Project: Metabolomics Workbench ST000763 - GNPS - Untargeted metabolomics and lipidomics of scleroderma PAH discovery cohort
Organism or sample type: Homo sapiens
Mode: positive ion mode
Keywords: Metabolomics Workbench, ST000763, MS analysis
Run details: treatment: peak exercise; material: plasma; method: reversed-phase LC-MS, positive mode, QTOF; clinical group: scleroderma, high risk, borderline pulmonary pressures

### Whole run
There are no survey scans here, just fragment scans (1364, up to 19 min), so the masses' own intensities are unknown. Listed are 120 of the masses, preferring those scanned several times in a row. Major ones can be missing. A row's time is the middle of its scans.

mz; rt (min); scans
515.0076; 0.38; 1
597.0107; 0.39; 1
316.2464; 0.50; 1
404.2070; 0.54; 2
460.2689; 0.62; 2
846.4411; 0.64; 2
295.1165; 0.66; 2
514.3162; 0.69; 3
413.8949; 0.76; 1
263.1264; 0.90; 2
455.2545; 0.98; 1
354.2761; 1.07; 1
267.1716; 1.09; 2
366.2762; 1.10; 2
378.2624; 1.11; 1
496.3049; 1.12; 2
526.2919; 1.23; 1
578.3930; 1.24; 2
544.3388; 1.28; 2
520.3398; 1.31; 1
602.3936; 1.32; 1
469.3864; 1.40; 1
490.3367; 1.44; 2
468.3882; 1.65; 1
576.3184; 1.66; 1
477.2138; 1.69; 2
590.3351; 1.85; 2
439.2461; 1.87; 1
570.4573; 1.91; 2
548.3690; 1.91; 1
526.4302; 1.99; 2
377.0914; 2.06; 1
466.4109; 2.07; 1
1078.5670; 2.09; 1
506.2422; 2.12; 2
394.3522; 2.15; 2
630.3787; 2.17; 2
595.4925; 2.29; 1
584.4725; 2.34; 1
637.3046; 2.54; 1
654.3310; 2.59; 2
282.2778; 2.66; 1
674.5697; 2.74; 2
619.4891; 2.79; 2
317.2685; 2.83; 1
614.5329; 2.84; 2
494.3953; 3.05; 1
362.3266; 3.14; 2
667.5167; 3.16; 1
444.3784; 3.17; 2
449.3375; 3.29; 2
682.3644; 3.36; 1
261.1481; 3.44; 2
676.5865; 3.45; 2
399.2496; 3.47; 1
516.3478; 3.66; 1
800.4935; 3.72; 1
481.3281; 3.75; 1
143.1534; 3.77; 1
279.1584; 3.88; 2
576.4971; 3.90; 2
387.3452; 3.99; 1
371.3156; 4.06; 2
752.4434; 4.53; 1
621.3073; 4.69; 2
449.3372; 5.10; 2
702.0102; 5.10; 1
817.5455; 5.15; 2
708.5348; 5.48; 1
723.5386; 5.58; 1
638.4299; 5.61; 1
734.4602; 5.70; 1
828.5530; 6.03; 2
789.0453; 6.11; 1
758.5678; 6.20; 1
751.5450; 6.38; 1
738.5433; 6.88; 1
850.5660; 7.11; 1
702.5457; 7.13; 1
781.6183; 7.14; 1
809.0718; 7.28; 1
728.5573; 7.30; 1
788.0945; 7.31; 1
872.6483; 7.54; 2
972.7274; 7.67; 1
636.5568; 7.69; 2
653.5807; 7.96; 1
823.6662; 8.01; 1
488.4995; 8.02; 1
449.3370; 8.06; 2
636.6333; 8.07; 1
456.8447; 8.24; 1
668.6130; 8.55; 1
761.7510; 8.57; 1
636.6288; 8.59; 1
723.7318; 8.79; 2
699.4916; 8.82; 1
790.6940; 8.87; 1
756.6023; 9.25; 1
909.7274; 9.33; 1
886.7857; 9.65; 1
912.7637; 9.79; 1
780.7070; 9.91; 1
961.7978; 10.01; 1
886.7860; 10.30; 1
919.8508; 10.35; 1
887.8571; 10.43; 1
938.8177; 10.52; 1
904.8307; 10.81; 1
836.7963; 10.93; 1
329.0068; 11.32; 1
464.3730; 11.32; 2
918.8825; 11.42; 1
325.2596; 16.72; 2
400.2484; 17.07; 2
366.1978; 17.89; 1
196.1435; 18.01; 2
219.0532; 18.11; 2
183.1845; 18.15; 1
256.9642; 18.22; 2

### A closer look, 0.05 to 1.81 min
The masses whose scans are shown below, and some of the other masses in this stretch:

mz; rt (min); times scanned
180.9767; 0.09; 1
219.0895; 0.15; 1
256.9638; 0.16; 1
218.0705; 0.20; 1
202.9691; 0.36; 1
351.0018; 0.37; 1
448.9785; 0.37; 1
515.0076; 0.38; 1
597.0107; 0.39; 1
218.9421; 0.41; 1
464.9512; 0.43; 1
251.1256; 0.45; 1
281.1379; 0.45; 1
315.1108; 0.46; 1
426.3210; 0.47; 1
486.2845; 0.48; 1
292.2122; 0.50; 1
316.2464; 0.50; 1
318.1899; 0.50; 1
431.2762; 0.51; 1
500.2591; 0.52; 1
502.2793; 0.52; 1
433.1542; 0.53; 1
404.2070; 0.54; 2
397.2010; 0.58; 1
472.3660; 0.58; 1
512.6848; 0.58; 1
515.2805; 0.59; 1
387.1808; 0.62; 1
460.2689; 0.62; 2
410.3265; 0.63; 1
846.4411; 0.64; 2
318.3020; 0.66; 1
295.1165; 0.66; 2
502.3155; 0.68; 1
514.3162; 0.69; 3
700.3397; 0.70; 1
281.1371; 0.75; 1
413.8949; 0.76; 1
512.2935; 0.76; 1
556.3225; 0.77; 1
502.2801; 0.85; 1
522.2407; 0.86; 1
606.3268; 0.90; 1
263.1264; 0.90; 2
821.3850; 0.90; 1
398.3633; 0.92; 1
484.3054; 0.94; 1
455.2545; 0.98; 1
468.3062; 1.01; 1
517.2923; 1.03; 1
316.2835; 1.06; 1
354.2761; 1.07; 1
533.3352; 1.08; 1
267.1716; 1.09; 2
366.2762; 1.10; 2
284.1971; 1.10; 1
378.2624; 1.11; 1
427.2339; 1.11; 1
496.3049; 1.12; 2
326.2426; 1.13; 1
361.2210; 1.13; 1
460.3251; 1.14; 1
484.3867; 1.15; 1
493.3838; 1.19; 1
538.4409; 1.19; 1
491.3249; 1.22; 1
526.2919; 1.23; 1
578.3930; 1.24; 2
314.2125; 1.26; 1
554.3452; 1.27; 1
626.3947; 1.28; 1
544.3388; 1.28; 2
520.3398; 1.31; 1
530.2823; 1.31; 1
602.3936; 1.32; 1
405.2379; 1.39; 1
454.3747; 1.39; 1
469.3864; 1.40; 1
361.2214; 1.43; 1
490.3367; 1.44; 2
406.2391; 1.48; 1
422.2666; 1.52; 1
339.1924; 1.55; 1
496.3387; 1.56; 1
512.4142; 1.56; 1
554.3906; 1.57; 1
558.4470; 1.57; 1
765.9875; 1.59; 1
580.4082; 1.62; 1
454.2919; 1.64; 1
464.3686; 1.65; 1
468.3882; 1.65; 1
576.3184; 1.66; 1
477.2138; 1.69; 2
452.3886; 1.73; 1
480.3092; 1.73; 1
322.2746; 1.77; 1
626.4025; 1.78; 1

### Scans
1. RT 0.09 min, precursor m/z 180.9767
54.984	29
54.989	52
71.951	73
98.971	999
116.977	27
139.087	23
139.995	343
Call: Likely inorganic or metal-containing ion. (p = 0.80)

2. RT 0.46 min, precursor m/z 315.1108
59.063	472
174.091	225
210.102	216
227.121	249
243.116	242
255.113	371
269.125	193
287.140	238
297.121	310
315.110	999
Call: Neutral losses: C2H8NO4P to 174.091.

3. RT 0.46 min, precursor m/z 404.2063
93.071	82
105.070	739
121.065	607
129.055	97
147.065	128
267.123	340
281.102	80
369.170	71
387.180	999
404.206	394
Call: Likely formula C22H26O6 ([M+NH4]+, ion C22H30NO6+). (p = 0.99).
Peak formulas, by exact mass:
- 93.071: C7H9+
- 105.070: C8H9+
- 121.065: C8H9O+
- 129.055: C6H9O3+
- 147.065: C6H11O4+
- 267.123: C14H19O5+
- 281.102: C14H17O6+
- 369.170: C22H25O5+ (loss of H2O + NH3)
- 387.180: C22H27O6+ (loss of NH3)
- 404.206: C22H30NO6+ (precursor)
Possible structures for C22H26O6 [M+NH4]+ (probability):
- Cc1ccc(C2OC3COC(c4ccc(C)cc4)OC3C(C(O)CO)O2)cc1: 47%
- Cc1cccc(C2OC3COC(c4cccc(C)c4)OC3C(C(O)CO)O2)c1: 6%
- Cc1ccccc1C1OC2COC(c3ccccc3C)OC2C(C(O)CO)O1: 5%
- Cc1ccc(C2OCC(C3OC(c4ccc(C)cc4)OC3C(O)CO)O2)cc1: 4%
- something else: 38%

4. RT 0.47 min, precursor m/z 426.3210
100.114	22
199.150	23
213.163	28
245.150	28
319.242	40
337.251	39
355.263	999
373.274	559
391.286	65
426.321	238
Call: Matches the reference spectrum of cholic acid. Formula C24H40O5, ion [M+NH4]+, structure CC(CCC(=O)O)C1CCC2C3C(O)CC4CC(O)CCC4(C)C3CC(O)C12C. Class: Steroids and steroid derivatives.
Peak formulas, by exact mass:
- 213.163: C16H21+
- 355.263: C24H35O2+
- 373.274: C24H37O3+ (loss of 2 H2O + NH3)
- 391.286: C24H39O4+ (loss of H2O + NH3)
- 426.321: C24H44NO5+ (precursor)

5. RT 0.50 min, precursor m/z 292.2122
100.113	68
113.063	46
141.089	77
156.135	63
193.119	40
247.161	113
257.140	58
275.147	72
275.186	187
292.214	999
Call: Neutral losses: NH3 to 275.186. Small ions: 100.113 C6H14N+.

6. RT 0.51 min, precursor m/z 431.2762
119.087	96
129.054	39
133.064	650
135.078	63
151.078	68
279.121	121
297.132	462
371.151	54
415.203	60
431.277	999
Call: Appears at about the same time as scan 4, and together they fit one molecule, C24H40O5, as [M+NH4]+ there and [M+Na]+ here. Tentatively cholic acid, CC(CCC(=O)O)C1CCC2C3C(O)CC4CC(O)CCC4(C)C3CC(O)C12C (C24H40O5, [M+Na]+). (p = 0.60). Class: Steroids and steroid derivatives. This ion alone may not settle the call.
Peak formulas, by exact mass:
- 133.064: C9H9O+
- 135.078: C7H12NaO+
- 279.121: C13H20NaO5+
- 431.277: C24H40NaO5+ (precursor)

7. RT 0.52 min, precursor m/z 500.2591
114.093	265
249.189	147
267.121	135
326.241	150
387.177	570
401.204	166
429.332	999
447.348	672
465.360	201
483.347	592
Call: No annotation.

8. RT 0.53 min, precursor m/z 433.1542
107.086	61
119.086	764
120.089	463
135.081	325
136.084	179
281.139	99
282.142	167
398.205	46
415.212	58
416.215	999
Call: Small ions: 119.086 C9H11+, 107.086 C8H11+.

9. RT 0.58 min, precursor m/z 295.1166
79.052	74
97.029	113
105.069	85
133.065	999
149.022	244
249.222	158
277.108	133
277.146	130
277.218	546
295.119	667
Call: Ion formula C15H19O6+; adduct and structure open. A better scan would help confirm this. (p = 0.91).
Peak formulas, by exact mass:
- 97.029: C5H5O2+
- 133.065: C9H9O+
- 277.108: C15H17O5+ (loss of H2O)
- 295.119: C15H19O6+ (precursor)

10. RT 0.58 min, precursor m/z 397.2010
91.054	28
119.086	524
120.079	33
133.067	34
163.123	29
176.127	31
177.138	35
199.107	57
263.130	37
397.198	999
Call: Small ions: 163.123 C10H15N2+, 119.086 C9H11+, 91.054 C7H7+.

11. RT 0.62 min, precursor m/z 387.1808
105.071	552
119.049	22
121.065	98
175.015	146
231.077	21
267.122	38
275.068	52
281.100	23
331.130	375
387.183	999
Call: Appears at about the same time as scan 3, and together they fit one molecule, C22H26O6, as [M+NH4]+ there and [M+H]+ here. Tentatively Cc1ccc(C2OC3COC(c4ccc(C)cc4)OC3C(C(O)CO)O2)cc1 (C22H26O6, [M+H]+). (p = 0.51).
Peak formulas, by exact mass:
- 105.071: C8H9+
- 119.049: C8H7O+
- 121.065: C8H9O+
- 267.122: C14H19O5+
- 387.183: C22H27O6+ (precursor)
Possible structures for C22H26O6 [M+H]+ (probability):
- Cc1ccc(C2OC3COC(c4ccc(C)cc4)OC3C(C(O)CO)O2)cc1: 51%
- Cc1ccc(C2OCC(C(O)C(O)C3COC(c4ccc(C)cc4)O3)O2)cc1: 5%
- something else: 44%

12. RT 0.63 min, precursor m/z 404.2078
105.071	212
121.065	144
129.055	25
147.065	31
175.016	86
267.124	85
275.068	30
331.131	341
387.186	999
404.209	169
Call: Elutes with scan 11, and the two masses fit one molecule, C22H26O6, as [M+H]+ there and [M+NH4]+ here. That would make the ion C22H30NO6+.

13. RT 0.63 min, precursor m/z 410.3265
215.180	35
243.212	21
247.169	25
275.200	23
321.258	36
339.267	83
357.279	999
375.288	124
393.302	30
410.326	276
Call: ChenoDeoxyCholic acid, CC(CCC(=O)O)C1CCC2C3C(O)CC4CC(O)CCC4(C)C3CCC12C or a close isomer (C24H40O4, [M+NH4]+). (p = 0.96).
Peak formulas, by exact mass:
- 339.267: C24H35O+
- 357.279: C24H37O2+ (loss of 2 H2O + NH3)
- 375.288: C24H39O3+ (loss of H2O + NH3)
- 410.326: C24H44NO4+ (precursor)

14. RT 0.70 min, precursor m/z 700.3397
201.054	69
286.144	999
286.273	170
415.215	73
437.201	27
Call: Formula candidates: C42H48F2NO6+, score 0.84. Top candidate: [M+H]+ of C42H47F2NO6. Under C42H48F2NO6+: peaks explained: 286.273 C17H36NO2+, 201.054 C12H9O3+.

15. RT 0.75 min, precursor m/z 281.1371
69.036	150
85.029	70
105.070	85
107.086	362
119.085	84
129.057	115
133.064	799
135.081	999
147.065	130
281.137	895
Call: Ion formula C15H21O5+; adduct and structure open. (p = 0.99).
Peak formulas, by exact mass:
- 85.029: C4H5O2+
- 105.070: C8H9+
- 107.086: C8H11+
- 119.085: C9H11+
- 133.064: C9H9O+
- 135.081: C9H11O+
- 147.065: C6H11O4+
- 281.137: C15H21O5+ (precursor)

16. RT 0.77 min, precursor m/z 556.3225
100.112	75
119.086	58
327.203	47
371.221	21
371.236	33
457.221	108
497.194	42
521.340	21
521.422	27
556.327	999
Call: Small ions: 119.086 C9H11+, 100.112 C6H14N+.

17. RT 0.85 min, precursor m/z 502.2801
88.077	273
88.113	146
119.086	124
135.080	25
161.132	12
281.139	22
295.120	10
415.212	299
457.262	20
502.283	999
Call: Small ions: 119.086 C9H11+, 88.113 C5H14N+.

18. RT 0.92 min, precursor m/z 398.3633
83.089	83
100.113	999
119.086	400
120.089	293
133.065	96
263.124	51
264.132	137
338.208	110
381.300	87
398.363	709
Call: Ion formula C24H48NO3+; adduct and structure open. (p = 0.98).
Peak formulas, by exact mass:
- 100.113: C6H14N+
- 119.086: C9H11+
- 133.065: C9H9O+
- 398.363: C24H48NO3+ (precursor)

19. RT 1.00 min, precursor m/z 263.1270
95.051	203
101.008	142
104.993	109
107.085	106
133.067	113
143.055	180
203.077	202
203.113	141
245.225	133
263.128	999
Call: Ion formula C15H19O4+; adduct and structure open. A better scan would help confirm this.

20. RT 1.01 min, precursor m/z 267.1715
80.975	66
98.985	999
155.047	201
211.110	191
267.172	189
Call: Best structure, with high confidence: Tributyl phosphate, CCCCOP(=O)(OCCCC)OCCCC (C12H27O4P, [M+H]+). (p = 0.92). Class: Organic phosphoric acids and derivatives.
Peak formulas, by exact mass:
- 98.985: H4O4P+
- 155.047: C4H12O4P+
- 211.110: C8H20O4P+ from *OP(=O)(OCCCC)OCCCC
- 267.172: C12H28O4P+ (precursor)
Possible structures for C12H27O4P [M+H]+ (probability):
- Tributyl phosphate, CCCCOP(=O)(OCCCC)OCCCC: 92%
- something else: 8%

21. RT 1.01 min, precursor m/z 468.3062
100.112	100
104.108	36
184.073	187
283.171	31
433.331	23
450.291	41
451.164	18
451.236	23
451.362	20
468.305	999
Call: Fragments are those of a lysophosphatidylcholine. Mass fits LPC 14:0, C22H46NO7P, as [M+H]+.
Peak formulas, by exact mass:
- 100.112: C6H14N+
- 104.108: C5H14NO+
- 184.073: C5H15NO4P+
- 468.305: C22H47NO7P+ (precursor)

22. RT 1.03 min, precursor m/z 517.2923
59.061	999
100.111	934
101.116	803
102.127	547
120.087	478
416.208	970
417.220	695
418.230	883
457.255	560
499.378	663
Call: Small ions: 102.127 C6H16N+, 59.061 C2H7N2+.

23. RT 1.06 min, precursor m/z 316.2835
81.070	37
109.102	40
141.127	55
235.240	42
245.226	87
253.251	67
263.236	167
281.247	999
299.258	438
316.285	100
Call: Likely formula C18H34O3 ([M+NH4]+, ion C18H38NO3+). (p = 0.98). Class: Fatty Acyls.
Peak formulas, by exact mass:
- 245.226: C18H29+
- 281.247: C18H33O2+ (loss of H2O + NH3)
- 299.258: C18H35O3+ (loss of NH3)
- 316.285: C18H38NO3+ (precursor)
Possible structures for C18H34O3 [M+NH4]+ (probability):
- 10-Oxooctadecanoic acid, CCCCCCCCC(=O)CCCCCCCCC(=O)O: 19%
- FA 18:1+1O, CCCCCCCCC1OC1CCCCCCCC(=O)O: 13%
- 9-Oxooctadecanoic acid, CCCCCCCCCC(=O)CCCCCCCC(=O)O: 10%
- 8-oxo-octadecanoic acid, CCCCCCCCCCC(=O)CCCCCCC(=O)O: 3%
- 12-Oxooctadecanoic acid, CCCCCCC(=O)CCCCCCCCCCC(=O)O: 3%
- something else: 52%

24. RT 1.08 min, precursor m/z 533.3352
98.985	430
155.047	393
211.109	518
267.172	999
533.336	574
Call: Comes out with scan 20, and the two masses fit one molecule, C12H27O4P, as [M+H]+ there and [2M+H]+ here. The ion is then C24H55O8P2+.
Peak formulas, by exact mass:
- 155.047: C4H12O4P+
- 211.109: C8H20O4P+
- 267.172: C12H28O4P+
- 533.336: C24H55O8P2+ (precursor)

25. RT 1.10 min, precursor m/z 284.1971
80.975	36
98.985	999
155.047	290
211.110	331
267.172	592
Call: Elutes with scan 20, and together they fit one molecule, C12H27O4P, as [M+H]+ there and [M+NH4]+ here. Best structure, with high confidence: Tributyl phosphate, CCCCOP(=O)(OCCCC)OCCCC (C12H27O4P, [M+NH4]+). (p = 0.96). Class: Organic phosphoric acids and derivatives.
Peak formulas, by exact mass:
- 98.985: H4O4P+
- 155.047: C4H12O4P+
- 211.110: C8H20O4P+ from *OP(=O)(OCCCC)OCCCC
- 267.172: C12H28O4P+ (loss of NH3)
Possible structures for C12H27O4P [M+NH4]+ (probability):
- Tributyl phosphate, CCCCOP(=O)(OCCCC)OCCCC: 96%
- something else: 4%

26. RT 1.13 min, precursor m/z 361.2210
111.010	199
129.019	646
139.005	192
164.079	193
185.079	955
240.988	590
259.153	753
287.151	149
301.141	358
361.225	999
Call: Ion formula C18H33O7+; adduct and structure open. A better scan would help confirm this.

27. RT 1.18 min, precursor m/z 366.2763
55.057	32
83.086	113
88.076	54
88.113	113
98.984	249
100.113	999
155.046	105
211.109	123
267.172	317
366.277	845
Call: Ion formula probably C18H41NO4P+. (p = 0.69). Class: Organic phosphoric acids and derivatives.
Peak formulas, by exact mass:
- 83.086: C6H11+
- 88.076: C4H10NO+
- 88.113: C5H14N+
- 98.984: H4O4P+
- 100.113: C6H14N+
- 155.046: C4H12O4P+
- 211.109: C8H20O4P+
- 267.172: C12H28O4P+ (loss of C6H13N)
- 366.277: C18H41NO4P+ (precursor)

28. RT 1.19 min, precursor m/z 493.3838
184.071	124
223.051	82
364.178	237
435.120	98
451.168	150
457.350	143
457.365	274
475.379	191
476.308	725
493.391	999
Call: Neutral losses: 2 H2O to 457.365.

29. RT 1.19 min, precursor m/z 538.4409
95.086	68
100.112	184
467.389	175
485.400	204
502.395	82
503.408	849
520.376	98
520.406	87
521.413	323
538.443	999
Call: Small ions: 100.112 C6H14N+, 95.086 C7H11+.

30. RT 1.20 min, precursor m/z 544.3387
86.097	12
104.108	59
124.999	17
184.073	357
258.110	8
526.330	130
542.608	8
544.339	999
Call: LPC 20:4, C28H50NO7P, [M+H]+; lysophosphatidylcholine by its class-specific fragments.
Peak formulas, by exact mass:
- 104.108: C5H14NO+
- 124.999: C2H6O4P+
- 184.073: C5H15NO4P+
- 526.330: C28H49NO6P+ (loss of H2O)
- 544.339: C28H51NO7P+ (precursor)

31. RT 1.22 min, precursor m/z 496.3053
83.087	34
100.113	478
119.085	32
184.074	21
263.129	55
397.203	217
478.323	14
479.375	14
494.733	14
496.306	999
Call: Formula candidates: C30H42NO5+, score 0.61. Under C30H42NO5+: assigned ions: 397.203 C24H29O5+, 263.129 C15H19O4+, 119.085 C9H11+, 100.113 C6H14N+, 83.087 C6H11+.

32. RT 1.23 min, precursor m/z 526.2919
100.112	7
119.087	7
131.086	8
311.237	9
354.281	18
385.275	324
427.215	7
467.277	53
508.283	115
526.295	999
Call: [M+H]+ of LPE 22:6, C27H44NO7P (rule-based lipid annotation). The chain is known only by its carbons and double bonds.
Peak formulas, by exact mass:
- 354.281: C24H36NO+
- 385.275: C25H37O3+
- 508.283: C27H43NO6P+ (loss of H2O)
- 526.295: C27H45NO7P+ (precursor)

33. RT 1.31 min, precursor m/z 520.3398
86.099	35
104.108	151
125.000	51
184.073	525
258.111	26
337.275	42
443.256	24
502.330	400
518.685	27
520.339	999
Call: lysophosphatidylcholine; LPC 18:2; C26H50NO7P; [M+H]+.
Peak formulas, by exact mass:
- 125.000: C2H6O4P+
- 184.073: C5H15NO4P+
- 258.111: C8H21NO6P+
- 337.275: C21H37O3+
- 443.256: C23H40O6P+
- 502.330: C26H49NO6P+ (loss of H2O)
- 520.339: C26H51NO7P+ (precursor)

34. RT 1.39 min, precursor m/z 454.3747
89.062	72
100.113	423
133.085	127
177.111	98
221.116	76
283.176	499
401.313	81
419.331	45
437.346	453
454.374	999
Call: Ion formula C23H52NO7+; adduct and structure open. (p = 1.00). Class: Organooxygen compounds.
Peak formulas, by exact mass:
- 133.085: C6H13O3+
- 283.176: C12H27O7+
- 437.346: C23H49O7+ (loss of NH3)
- 454.374: C23H52NO7+ (precursor)

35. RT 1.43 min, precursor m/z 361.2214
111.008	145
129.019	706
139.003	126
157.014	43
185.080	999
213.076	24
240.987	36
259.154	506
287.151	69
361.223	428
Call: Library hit: Tributyl citrate; C18H32O7; [M+H]+; CCCCOC(=O)CC(O)(CC(=O)OCCCC)C(=O)OCCCC. No standard was run, so an isomer is possible. Compound class: Organic acids and derivatives / Carboxylic acids and derivatives.
Peak formulas, by exact mass:
- 111.008: C5H3O3+
- 129.019: C5H5O4+
- 157.014: C6H5O5+
- 185.080: C9H13O4+
- 259.154: C13H23O5+
- 361.223: C18H33O7+ (precursor)

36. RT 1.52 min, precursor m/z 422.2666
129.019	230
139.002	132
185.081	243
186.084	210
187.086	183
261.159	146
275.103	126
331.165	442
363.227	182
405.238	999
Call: Formula candidates: C22H36N3O5+, score 0.18.

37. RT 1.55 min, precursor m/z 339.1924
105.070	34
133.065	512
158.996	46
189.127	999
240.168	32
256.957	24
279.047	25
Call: Ion formula C22H27O3+; adduct and structure open. (p = 0.99).
Peak formulas, by exact mass:
- 133.065: C9H9O+
- 189.127: C13H17O+

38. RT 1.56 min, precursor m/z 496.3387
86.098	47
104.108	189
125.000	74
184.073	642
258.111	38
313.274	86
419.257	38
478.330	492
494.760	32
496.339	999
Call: Level 3: LPC 16:0 | C24H50NO7P | [M+H]+.
Peak formulas, by exact mass:
- 104.108: C5H14NO+
- 125.000: C2H6O4P+
- 184.073: C5H15NO4P+
- 258.111: C8H21NO6P+
- 313.274: C19H37O3+
- 419.257: C21H40O6P+
- 478.330: C24H49NO6P+ (loss of H2O)
- 496.339: C24H51NO7P+ (precursor)

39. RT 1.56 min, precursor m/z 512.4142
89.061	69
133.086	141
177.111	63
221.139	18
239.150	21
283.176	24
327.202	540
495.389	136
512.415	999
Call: Likely formula C26H54O8 ([M+NH4]+, ion C26H58NO8+). (p = 0.97).
Peak formulas, by exact mass:
- 89.061: C4H9O2+
- 133.086: C6H13O3+
- 177.111: C8H17O4+
- 283.176: C12H27O7+
- 327.202: C14H31O8+
- 495.389: C26H55O8+ (loss of NH3)
- 512.415: C26H58NO8+ (precursor)
Possible structures for C26H54O8 [M+NH4]+ (probability):
- Dodecylheptaglycol, CCCCCCCCCCCCOCCOCCOCCOCCOCCOCCOCCO: 18%
- CCCCCCCCCCC(C)OCCOCCOCCOCCOCCOCCOCCO (in silico): 7%
- CCCCCCCC(CCCC)OCCOCCOCCOCCOCCOCCOCCO: 6%
- something else: 69%

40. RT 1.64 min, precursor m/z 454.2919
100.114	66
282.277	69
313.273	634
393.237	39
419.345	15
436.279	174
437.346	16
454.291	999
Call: lysophosphatidylethanolamine; LPE 16:0; C21H44NO7P; [M+H]+. Branching and the place of the chain on the backbone are not determined.
Peak formulas, by exact mass:
- 313.273: C19H37O3+
- 454.291: C21H45NO7P+ (precursor)

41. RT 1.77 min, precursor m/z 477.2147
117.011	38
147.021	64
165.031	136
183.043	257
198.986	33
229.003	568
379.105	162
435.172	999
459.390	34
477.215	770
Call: Ion formula probably C22H39O7P2+. (p = 0.74). Class: Benzene and substituted derivatives.
Peak formulas, by exact mass:
- 147.021: C5H8O3P+
- 165.031: C5H10O4P+
- 229.003: C5H11O6P2+
- 379.105: C15H25O7P2+ (loss of C7H14)
- 435.172: C19H33O7P2+ (loss of C3H6)
- 477.215: C22H39O7P2+ (precursor)

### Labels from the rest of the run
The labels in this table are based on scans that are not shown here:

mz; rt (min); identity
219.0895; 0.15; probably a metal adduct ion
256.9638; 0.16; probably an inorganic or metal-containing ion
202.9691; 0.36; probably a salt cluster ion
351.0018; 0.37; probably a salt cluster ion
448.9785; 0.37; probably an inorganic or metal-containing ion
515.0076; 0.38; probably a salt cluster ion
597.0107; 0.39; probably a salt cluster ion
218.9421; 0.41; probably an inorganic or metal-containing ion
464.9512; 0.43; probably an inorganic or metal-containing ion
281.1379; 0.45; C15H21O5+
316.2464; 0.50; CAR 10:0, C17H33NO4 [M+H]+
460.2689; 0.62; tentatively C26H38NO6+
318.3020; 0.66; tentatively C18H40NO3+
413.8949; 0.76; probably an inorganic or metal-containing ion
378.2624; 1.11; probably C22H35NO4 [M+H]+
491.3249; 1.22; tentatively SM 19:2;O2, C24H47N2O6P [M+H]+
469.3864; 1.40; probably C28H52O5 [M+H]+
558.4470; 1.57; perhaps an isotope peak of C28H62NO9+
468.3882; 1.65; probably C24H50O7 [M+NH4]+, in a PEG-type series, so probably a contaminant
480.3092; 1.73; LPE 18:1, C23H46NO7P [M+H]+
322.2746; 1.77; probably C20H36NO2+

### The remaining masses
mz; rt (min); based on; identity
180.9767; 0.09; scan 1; probably an inorganic or metal-containing ion
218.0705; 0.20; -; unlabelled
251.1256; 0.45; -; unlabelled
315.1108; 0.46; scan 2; unlabelled
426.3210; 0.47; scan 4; putatively cholic acid, C24H40O5 [M+NH4]+
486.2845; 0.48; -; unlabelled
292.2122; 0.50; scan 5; unlabelled
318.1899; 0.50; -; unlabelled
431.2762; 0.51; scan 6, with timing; probably [M+Na]+ of the molecule that gives 426.3210 (putatively cholic acid)
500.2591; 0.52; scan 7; unlabelled
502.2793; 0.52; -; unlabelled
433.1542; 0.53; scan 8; unlabelled
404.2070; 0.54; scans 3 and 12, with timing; probably [M+NH4]+ of the molecule that gives 387.1808 (C22H26O6)
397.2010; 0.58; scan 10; unlabelled
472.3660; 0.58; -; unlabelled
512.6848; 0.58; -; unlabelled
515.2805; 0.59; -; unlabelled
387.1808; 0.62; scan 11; tentatively Cc1ccc(C2OC3COC(c4ccc(C)cc4)OC3C(C(O)CO)O2)cc1, C22H26O6 [M+H]+
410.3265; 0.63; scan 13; ChenoDeoxyCholic acid or an isomer, C24H40O4 [M+NH4]+
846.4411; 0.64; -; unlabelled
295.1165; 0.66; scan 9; probably C15H19O6+
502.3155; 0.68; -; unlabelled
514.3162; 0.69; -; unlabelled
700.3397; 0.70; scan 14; unlabelled
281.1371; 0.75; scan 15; C15H21O5+
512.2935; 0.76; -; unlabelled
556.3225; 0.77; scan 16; unlabelled
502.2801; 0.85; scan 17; unlabelled
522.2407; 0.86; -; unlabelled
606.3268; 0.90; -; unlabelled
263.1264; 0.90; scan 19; probably C15H19O4+
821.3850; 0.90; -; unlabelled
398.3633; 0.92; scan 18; C24H48NO3+
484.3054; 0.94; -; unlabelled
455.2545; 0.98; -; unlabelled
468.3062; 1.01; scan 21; LPC 14:0, C22H46NO7P [M+H]+
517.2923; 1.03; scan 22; unlabelled
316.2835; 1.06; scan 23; probably C18H34O3 [M+NH4]+
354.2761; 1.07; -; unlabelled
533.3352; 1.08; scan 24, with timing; probably [2M+H]+ of the molecule that gives 267.1716 (Tributyl phosphate), usually a lab contaminant
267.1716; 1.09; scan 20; Tributyl phosphate, C12H27O4P [M+H]+, usually a lab contaminant
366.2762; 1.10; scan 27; tentatively C18H41NO4P+
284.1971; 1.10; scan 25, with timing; probably [M+NH4]+ of the molecule that gives 267.1716 (Tributyl phosphate), usually a lab contaminant
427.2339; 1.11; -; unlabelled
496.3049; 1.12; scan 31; unlabelled
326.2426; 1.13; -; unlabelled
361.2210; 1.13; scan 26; probably C18H33O7+
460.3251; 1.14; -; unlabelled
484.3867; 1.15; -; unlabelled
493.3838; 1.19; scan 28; unlabelled
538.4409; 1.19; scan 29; unlabelled
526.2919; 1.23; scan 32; LPE 22:6, C27H44NO7P [M+H]+
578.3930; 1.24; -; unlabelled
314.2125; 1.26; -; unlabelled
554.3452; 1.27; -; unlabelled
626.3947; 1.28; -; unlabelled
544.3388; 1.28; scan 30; LPC 20:4, C28H50NO7P [M+H]+
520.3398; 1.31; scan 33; LPC 18:2, C26H50NO7P [M+H]+
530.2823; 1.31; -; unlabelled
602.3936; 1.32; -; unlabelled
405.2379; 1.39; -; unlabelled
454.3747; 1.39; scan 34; C23H52NO7+
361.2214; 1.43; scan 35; putatively Tributyl citrate, C18H32O7 [M+H]+, usually a lab contaminant
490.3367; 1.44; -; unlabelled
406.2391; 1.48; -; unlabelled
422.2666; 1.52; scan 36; unlabelled
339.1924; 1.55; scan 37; C22H27O3+
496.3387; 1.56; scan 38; LPC 16:0, C24H50NO7P [M+H]+
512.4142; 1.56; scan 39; probably C26H54O8 [M+NH4]+, in a PEG-type series, so probably a contaminant
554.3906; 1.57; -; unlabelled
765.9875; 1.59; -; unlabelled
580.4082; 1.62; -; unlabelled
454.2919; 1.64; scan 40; LPE 16:0, C21H44NO7P [M+H]+
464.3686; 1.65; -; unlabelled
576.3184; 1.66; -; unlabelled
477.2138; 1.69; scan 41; tentatively C22H39O7P2+
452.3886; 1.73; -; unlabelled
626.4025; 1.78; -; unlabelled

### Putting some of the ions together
- At 0.47 min, 2 masses probably come from one molecule, putatively cholic acid (C24H40O5): 426.3210 [M+NH4]+ and 431.2762 [M+Na]+.
- At 0.62 min, 2 masses probably come from one molecule, tentatively Cc1ccc(C2OC3COC(c4ccc(C)cc4)OC3C(C(O)CO)O2)cc1 (C22H26O6): 387.1808 [M+H]+ and 404.2070 [M+NH4]+.
- At 1.09 min, 3 masses probably come from one molecule, Tributyl phosphate (C12H27O4P), usually a lab contaminant: 267.1716 [M+H]+, 284.1971 [M+NH4]+ and 533.3352 [2M+H]+.